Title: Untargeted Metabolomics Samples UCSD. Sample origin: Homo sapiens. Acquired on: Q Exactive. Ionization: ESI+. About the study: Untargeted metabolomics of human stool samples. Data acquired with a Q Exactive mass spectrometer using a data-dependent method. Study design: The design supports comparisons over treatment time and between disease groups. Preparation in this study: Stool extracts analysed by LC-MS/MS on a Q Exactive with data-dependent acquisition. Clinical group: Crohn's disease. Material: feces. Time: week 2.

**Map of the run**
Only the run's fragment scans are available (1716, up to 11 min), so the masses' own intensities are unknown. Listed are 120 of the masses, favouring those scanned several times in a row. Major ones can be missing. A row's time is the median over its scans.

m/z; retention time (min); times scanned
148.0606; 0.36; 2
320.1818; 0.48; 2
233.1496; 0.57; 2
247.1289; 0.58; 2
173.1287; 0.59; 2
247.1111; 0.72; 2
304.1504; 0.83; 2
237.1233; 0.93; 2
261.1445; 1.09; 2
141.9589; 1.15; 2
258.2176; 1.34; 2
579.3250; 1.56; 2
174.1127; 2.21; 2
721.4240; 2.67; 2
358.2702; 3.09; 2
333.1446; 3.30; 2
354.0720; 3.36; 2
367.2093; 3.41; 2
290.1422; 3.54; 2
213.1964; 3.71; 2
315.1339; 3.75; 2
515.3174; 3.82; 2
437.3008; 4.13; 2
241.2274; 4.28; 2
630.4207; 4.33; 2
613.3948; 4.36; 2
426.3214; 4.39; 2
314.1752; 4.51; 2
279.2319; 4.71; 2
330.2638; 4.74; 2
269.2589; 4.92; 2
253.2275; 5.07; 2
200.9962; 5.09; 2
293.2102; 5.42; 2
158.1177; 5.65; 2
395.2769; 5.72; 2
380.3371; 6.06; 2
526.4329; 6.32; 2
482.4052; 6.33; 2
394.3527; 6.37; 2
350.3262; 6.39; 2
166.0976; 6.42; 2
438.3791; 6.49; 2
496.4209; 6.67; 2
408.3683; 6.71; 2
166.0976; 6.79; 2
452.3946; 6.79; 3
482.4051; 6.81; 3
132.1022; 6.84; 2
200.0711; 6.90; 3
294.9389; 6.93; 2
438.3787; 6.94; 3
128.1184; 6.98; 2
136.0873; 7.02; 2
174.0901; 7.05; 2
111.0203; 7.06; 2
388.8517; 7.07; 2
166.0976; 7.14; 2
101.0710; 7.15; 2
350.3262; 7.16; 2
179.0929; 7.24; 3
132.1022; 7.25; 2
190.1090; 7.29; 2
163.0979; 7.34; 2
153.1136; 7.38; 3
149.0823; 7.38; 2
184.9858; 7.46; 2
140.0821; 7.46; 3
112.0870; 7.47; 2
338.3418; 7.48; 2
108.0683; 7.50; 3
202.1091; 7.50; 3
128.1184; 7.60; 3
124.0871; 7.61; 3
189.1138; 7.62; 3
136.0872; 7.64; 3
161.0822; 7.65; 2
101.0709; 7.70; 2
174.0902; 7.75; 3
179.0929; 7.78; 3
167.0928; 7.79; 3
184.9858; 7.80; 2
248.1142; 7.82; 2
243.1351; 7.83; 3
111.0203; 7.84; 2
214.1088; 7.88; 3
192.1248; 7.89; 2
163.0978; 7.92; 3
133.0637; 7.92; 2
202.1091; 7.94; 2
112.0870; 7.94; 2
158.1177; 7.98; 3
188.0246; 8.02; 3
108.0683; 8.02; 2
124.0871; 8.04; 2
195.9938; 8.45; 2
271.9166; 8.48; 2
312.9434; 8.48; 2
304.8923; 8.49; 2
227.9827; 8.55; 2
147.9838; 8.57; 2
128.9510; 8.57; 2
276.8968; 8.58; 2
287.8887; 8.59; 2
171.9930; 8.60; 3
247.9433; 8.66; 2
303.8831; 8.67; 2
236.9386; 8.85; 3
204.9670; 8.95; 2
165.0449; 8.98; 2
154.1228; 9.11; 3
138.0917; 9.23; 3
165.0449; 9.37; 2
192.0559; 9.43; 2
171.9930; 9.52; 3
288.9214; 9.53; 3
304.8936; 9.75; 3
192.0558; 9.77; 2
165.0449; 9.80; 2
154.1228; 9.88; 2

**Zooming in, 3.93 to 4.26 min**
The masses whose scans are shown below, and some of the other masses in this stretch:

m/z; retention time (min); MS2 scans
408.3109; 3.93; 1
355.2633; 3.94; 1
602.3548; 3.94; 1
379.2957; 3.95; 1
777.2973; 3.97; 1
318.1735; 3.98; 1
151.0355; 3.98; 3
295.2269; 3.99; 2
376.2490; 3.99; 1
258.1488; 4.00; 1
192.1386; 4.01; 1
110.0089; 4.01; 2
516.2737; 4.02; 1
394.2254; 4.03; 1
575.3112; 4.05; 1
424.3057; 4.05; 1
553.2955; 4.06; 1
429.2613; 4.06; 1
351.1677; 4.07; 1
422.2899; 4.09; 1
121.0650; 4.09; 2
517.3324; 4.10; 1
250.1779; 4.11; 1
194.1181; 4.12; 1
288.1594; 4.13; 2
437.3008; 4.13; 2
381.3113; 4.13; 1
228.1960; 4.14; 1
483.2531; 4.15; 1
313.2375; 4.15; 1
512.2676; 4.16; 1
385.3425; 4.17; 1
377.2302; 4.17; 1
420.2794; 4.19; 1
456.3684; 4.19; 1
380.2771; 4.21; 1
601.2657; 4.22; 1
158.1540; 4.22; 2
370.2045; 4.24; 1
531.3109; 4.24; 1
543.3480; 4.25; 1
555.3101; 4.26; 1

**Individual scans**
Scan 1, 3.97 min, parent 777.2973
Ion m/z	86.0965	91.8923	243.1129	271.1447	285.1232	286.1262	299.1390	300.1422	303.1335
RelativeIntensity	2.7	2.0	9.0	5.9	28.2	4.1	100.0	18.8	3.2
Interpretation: Ion formula probably C39H45N4O13+. Class: Tetrapyrroles and derivatives.

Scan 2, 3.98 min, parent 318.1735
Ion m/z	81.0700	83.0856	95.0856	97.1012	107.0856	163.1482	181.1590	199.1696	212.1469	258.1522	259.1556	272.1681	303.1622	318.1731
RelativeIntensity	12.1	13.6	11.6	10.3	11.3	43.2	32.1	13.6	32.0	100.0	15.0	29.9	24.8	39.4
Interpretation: The ion is C15H28NO4S+.

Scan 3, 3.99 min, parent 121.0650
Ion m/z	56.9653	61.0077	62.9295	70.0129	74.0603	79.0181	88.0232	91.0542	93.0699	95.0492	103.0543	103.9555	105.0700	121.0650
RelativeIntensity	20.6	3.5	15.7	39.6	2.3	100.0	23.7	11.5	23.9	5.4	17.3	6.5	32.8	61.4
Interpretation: The ion is C8H9O+. Possibly formed in the source.

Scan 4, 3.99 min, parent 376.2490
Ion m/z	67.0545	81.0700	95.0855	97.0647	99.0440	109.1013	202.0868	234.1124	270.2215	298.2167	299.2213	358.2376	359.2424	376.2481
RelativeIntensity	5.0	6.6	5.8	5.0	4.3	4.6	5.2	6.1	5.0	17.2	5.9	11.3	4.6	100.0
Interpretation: Ion formula probably C22H34NO4+.

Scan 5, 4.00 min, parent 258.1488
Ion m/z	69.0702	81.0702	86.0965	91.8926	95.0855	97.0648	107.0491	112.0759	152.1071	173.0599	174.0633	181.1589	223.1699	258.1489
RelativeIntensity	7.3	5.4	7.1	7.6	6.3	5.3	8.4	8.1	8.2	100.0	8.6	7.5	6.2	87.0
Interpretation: The ion is C16H20NO2+. Class: Piperidines.

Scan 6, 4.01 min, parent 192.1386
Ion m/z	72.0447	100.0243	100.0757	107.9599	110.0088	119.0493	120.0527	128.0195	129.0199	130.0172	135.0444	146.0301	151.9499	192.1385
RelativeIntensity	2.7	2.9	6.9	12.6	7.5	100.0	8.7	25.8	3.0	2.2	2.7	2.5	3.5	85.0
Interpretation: The ion is C12H18NO+. Class: Benzene and substituted derivatives.

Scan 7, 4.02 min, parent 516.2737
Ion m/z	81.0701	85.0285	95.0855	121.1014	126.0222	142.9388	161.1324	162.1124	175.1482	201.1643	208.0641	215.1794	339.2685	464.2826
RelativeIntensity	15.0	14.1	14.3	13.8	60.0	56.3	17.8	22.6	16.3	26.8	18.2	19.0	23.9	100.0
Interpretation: Fragments with one fitting formula: 162.1124 C7H16NO3+, 161.1324 C12H17+, 95.0855 C7H11+, 85.0285 C4H5O2+, 81.0701 C6H9+. No formula scored well. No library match.

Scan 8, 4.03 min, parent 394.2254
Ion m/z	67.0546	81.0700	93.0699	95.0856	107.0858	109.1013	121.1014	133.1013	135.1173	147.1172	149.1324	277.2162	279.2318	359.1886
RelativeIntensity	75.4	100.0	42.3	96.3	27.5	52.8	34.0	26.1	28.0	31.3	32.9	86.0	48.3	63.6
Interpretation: Likely formula C18H32O6S ([M+NH4]+, ion C18H36NO6S+). Class: Fatty Acyls.

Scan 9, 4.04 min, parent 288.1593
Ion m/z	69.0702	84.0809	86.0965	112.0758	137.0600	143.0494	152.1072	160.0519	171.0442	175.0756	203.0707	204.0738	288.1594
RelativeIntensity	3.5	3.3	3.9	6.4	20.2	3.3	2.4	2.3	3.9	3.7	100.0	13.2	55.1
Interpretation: The ion is C17H22NO3+. Class: Phenols.

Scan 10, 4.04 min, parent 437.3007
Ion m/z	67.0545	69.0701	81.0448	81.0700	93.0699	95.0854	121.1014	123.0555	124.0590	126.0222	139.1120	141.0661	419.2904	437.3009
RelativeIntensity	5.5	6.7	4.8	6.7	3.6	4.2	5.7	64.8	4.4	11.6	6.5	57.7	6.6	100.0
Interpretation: Likely formula C24H40N2O5 ([M+H]+, ion C24H41N2O5+).

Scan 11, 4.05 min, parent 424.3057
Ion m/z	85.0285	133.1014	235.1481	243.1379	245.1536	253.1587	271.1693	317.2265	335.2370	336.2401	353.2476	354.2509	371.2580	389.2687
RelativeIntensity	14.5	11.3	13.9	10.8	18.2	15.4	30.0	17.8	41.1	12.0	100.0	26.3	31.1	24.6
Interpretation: Mass differences fit H2O + NH3 to 389.2687. [M+NH4]+ of C24H38O5; best candidate, uncertain: 7-Ketodeoxycholic acid, CC(CCC(=O)O)C1CCC2C3C(=O)CC4CC(O)CCC4(C)C3CC(O)C12C. Class: Steroids and steroid derivatives.
Ranked candidates for C24H38O5 [M+NH4]+: 66% 7-Ketodeoxycholic acid, CC(CCC(=O)O)C1CCC2C3C(=O)CC4CC(O)CCC4(C)C3CC(O)C12C; 34% not listed

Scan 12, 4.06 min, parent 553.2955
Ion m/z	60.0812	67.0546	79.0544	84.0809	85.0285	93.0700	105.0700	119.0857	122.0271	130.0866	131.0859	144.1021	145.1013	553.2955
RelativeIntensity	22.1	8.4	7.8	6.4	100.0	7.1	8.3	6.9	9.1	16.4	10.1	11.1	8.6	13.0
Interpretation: Fragments with one fitting formula: 144.1021 C7H14NO2+, 131.0859 C10H11+, 130.0866 C6H12NO2+, 85.0285 C4H5O2+, 60.0812 C3H10N+. No formula scored well. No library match.

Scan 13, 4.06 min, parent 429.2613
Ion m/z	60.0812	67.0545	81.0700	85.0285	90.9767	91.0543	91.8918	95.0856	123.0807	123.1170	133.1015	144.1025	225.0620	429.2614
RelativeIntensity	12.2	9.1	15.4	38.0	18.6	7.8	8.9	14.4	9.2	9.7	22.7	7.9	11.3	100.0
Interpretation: Elutes with scan 11, and the two masses fit one molecule, C24H38O5, as [M+NH4]+ there and [M+Na]+ here. Going by this scan only: Fragments with one fitting formula: 133.1015 C10H13+, 95.0856 C7H11+, 85.0285 C4H5O2+, 81.0700 C6H9+, 60.0812 C3H10N+. No formula scored well. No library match.

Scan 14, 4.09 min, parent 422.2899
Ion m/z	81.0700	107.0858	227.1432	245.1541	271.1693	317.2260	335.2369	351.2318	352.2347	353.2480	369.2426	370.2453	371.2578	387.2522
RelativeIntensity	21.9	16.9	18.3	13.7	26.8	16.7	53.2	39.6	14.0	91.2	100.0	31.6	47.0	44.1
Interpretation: Mass differences fit H2O + NH3 to 387.2522. Likely formula C24H36O5 ([M+NH4]+, ion C24H40NO5+).

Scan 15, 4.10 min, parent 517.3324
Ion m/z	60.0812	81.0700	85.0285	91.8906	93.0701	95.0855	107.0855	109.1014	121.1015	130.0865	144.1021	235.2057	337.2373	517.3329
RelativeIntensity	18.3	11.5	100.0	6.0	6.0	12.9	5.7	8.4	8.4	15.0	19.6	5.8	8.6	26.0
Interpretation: Fragments with one fitting formula: 144.1021 C7H14NO2+, 130.0865 C6H12NO2+, 95.0855 C7H11+, 85.0285 C4H5O2+, 60.0812 C3H10N+. No formula scored well. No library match.

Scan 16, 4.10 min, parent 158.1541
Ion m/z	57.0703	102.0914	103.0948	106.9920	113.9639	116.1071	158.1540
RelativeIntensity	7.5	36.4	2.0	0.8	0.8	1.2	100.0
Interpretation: Likely formula C9H19NO ([M+H]+, ion C9H20NO+).

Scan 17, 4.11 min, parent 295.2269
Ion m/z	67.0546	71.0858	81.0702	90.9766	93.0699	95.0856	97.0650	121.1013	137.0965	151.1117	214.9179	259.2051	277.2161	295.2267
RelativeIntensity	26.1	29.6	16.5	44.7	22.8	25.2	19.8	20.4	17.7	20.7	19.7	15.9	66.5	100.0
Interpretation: The ion is C18H31O3+.

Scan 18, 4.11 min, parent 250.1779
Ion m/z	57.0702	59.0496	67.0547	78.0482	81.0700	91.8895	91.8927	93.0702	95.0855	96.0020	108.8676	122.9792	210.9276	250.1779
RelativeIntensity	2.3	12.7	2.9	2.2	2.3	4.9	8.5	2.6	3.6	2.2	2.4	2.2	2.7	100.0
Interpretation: The ion is C13H25NNaO2+. Another ion of the same compound would help confirm this.

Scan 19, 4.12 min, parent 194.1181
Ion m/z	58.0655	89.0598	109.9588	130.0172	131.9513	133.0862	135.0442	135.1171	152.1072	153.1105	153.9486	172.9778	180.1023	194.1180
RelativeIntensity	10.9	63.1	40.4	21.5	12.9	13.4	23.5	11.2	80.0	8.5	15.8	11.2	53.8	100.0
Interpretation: Mass differences fit C2H2O to 152.1072, C3H9N to 135.0442. Ion formula probably C11H16NO2+.

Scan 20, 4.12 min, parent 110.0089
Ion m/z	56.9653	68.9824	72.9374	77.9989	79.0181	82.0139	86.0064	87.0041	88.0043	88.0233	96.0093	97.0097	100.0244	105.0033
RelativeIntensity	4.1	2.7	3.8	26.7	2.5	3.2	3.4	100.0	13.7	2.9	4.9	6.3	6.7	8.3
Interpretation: Likely magnesium adduct ion: MgC3H4NO2+.

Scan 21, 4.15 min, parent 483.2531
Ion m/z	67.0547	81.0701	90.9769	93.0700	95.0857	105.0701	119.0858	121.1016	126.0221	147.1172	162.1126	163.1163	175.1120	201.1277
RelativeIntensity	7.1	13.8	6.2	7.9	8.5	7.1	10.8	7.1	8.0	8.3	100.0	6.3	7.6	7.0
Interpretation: Fragments with one fitting formula: 162.1126 C7H16NO3+, 147.1172 C11H15+, 119.0858 C9H11+, 95.0857 C7H11+, 81.0701 C6H9+. No formula scored well. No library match.

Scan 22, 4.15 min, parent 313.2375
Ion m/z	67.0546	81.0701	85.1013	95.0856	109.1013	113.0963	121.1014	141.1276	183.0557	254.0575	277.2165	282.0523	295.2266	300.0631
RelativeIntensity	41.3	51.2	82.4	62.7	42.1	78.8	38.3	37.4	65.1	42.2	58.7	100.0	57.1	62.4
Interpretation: Mass differences fit H2O to 295.2266, 2 H2O to 277.2165. Fragments with one fitting formula: 113.0963 C7H13O+, 109.1013 C8H13+, 95.0856 C7H11+, 85.1013 C6H13+, 81.0701 C6H9+. No formula scored well. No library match.

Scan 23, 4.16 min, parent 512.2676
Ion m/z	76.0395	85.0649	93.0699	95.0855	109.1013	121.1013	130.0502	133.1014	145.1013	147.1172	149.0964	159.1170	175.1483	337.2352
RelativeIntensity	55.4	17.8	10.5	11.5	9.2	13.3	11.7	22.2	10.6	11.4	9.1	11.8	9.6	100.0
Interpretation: Ion formula probably C26H42NO7S+.
Ranked candidates: 7% CC(CCC(=O)NCC(=O)O)C1CCC2C3C(O)CC4CC(OS(=O)(=O)O)CCC4(C)C3CCC12C as [M+H-H2O]+; 4% CC(CCC(=O)NCC(=O)O)C1CCC2C3CC=C4CC(OS(=O)(=O)O)CCC4(C)C3CCC12C as [M+H]+; 89% not listed

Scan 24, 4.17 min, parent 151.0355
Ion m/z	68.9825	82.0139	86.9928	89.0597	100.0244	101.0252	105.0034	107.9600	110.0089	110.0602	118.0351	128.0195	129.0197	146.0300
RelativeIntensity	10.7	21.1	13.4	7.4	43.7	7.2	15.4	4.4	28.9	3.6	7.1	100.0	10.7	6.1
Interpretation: Likely magnesium adduct ion: MgC5H7N2O2+.

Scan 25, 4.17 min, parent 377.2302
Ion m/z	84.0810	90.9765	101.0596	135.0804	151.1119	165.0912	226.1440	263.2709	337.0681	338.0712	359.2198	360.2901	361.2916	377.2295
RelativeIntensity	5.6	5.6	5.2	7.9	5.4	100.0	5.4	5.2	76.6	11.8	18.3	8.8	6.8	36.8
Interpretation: Mass differences fit H2O to 359.2198. [M+Na]+ of C20H34O5; best candidate, uncertain: dinoprost, CCCCCC(O)C=CC1C(O)CC(O)C1CC=CCCCC(=O)O. A better scan would help confirm this.
Ranked candidates for C20H34O5 [M+Na]+: 53% dinoprost, CCCCCC(O)C=CC1C(O)CC(O)C1CC=CCCCC(=O)O; 7% Prostaglandin H1, CCCCCC(O)C=CC1C2CC(OO2)C1CCCCCCC(=O)O; 4% 5-F2c-IsoP, CCCCCC=CCC1C(O)CC(O)C1C=CC(O)CCCC(=O)O; 36% not listed

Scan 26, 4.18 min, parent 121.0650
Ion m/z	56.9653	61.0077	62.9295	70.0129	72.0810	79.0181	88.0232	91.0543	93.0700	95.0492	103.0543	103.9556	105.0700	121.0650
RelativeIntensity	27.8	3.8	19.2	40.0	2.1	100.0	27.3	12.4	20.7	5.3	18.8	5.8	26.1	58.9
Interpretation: The ion is C8H9O+.

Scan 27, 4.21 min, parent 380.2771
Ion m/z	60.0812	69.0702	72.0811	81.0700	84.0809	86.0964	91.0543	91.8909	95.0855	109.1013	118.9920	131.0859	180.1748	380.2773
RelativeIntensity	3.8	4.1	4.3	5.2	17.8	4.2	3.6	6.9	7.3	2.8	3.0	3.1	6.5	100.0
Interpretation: Tentatively the lipid NAE 18:1;O2 (C20H39NO4, [M+Na]+). Another ion of the same compound would help confirm this.

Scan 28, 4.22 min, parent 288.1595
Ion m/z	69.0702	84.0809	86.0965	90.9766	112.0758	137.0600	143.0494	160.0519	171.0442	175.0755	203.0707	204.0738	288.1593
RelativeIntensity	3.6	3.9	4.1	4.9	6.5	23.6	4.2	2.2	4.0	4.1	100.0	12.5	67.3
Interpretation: The ion is C17H22NO3+. Class: Phenols.

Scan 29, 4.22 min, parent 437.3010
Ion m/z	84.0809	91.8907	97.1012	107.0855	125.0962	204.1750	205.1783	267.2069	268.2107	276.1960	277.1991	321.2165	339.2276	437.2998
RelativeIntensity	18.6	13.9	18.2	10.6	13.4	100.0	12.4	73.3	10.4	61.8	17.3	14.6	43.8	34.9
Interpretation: Ion formula probably C24H41N2O5+.

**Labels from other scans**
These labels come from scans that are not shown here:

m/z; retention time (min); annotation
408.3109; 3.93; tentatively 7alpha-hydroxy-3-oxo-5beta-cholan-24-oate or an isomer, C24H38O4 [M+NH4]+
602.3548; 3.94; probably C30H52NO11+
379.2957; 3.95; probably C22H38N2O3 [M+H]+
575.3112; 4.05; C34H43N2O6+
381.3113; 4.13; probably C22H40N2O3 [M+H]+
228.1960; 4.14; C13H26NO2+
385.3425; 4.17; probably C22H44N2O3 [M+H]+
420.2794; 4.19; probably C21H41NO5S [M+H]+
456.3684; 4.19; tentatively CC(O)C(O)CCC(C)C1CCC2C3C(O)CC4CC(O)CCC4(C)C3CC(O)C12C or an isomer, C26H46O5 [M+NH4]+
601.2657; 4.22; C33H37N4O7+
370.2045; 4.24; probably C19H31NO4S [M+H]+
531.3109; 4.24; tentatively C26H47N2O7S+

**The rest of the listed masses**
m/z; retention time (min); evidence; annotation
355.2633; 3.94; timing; probably [M+H-2H2O]+ of the molecule that gives 408.3109 (tentatively 7alpha-hydroxy-3-oxo-5beta-cholan-24-oate or an isomer)
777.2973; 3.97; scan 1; tentatively C39H45N4O13+
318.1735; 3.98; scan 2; C15H28NO4S+
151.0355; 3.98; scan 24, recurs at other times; probably a magnesium adduct ion (perhaps background, or a peak's tail)
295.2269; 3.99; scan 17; C18H31O3+
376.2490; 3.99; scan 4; tentatively C22H34NO4+
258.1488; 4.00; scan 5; C16H20NO2+
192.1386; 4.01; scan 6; C12H18NO+
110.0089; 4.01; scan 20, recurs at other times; probably a magnesium adduct ion (perhaps background, or a peak's tail)
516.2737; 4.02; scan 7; unknown
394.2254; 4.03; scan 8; probably C18H32O6S [M+NH4]+
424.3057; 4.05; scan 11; tentatively 7-Ketodeoxycholic acid, C24H38O5 [M+NH4]+
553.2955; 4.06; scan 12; unknown
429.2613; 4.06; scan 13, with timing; probably [M+Na]+ of the molecule that gives 424.3057 (tentatively 7-Ketodeoxycholic acid)
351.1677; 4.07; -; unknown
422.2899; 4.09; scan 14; probably C24H36O5 [M+NH4]+
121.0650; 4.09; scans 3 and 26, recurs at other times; C8H9O+ (perhaps background, or a peak's tail)
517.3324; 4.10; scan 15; unknown
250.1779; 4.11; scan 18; probably C13H25NNaO2+
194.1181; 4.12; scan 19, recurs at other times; tentatively C11H16NO2+ (perhaps background, or a peak's tail)
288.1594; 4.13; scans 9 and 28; C17H22NO3+
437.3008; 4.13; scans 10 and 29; probably C24H40N2O5 [M+H]+
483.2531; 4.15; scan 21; unknown
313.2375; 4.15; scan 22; unknown
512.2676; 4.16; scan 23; tentatively C26H42NO7S+
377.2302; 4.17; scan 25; tentatively dinoprost, C20H34O5 [M+Na]+
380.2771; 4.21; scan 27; tentatively NAE 18:1;O2, C20H39NO4 [M+Na]+
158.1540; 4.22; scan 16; probably C9H19NO [M+H]+
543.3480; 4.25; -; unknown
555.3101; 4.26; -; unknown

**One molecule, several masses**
- At 3.93 min, 2 masses probably come from one molecule, tentatively 7alpha-hydroxy-3-oxo-5beta-cholan-24-oate or an isomer (C24H38O4): 408.3109 [M+NH4]+ and 355.2633 [M+H-2H2O]+.
- At 4.05 min, 2 masses probably come from one molecule, tentatively 7-Ketodeoxycholic acid (C24H38O5): 424.3057 [M+NH4]+ and 429.2613 [M+Na]+.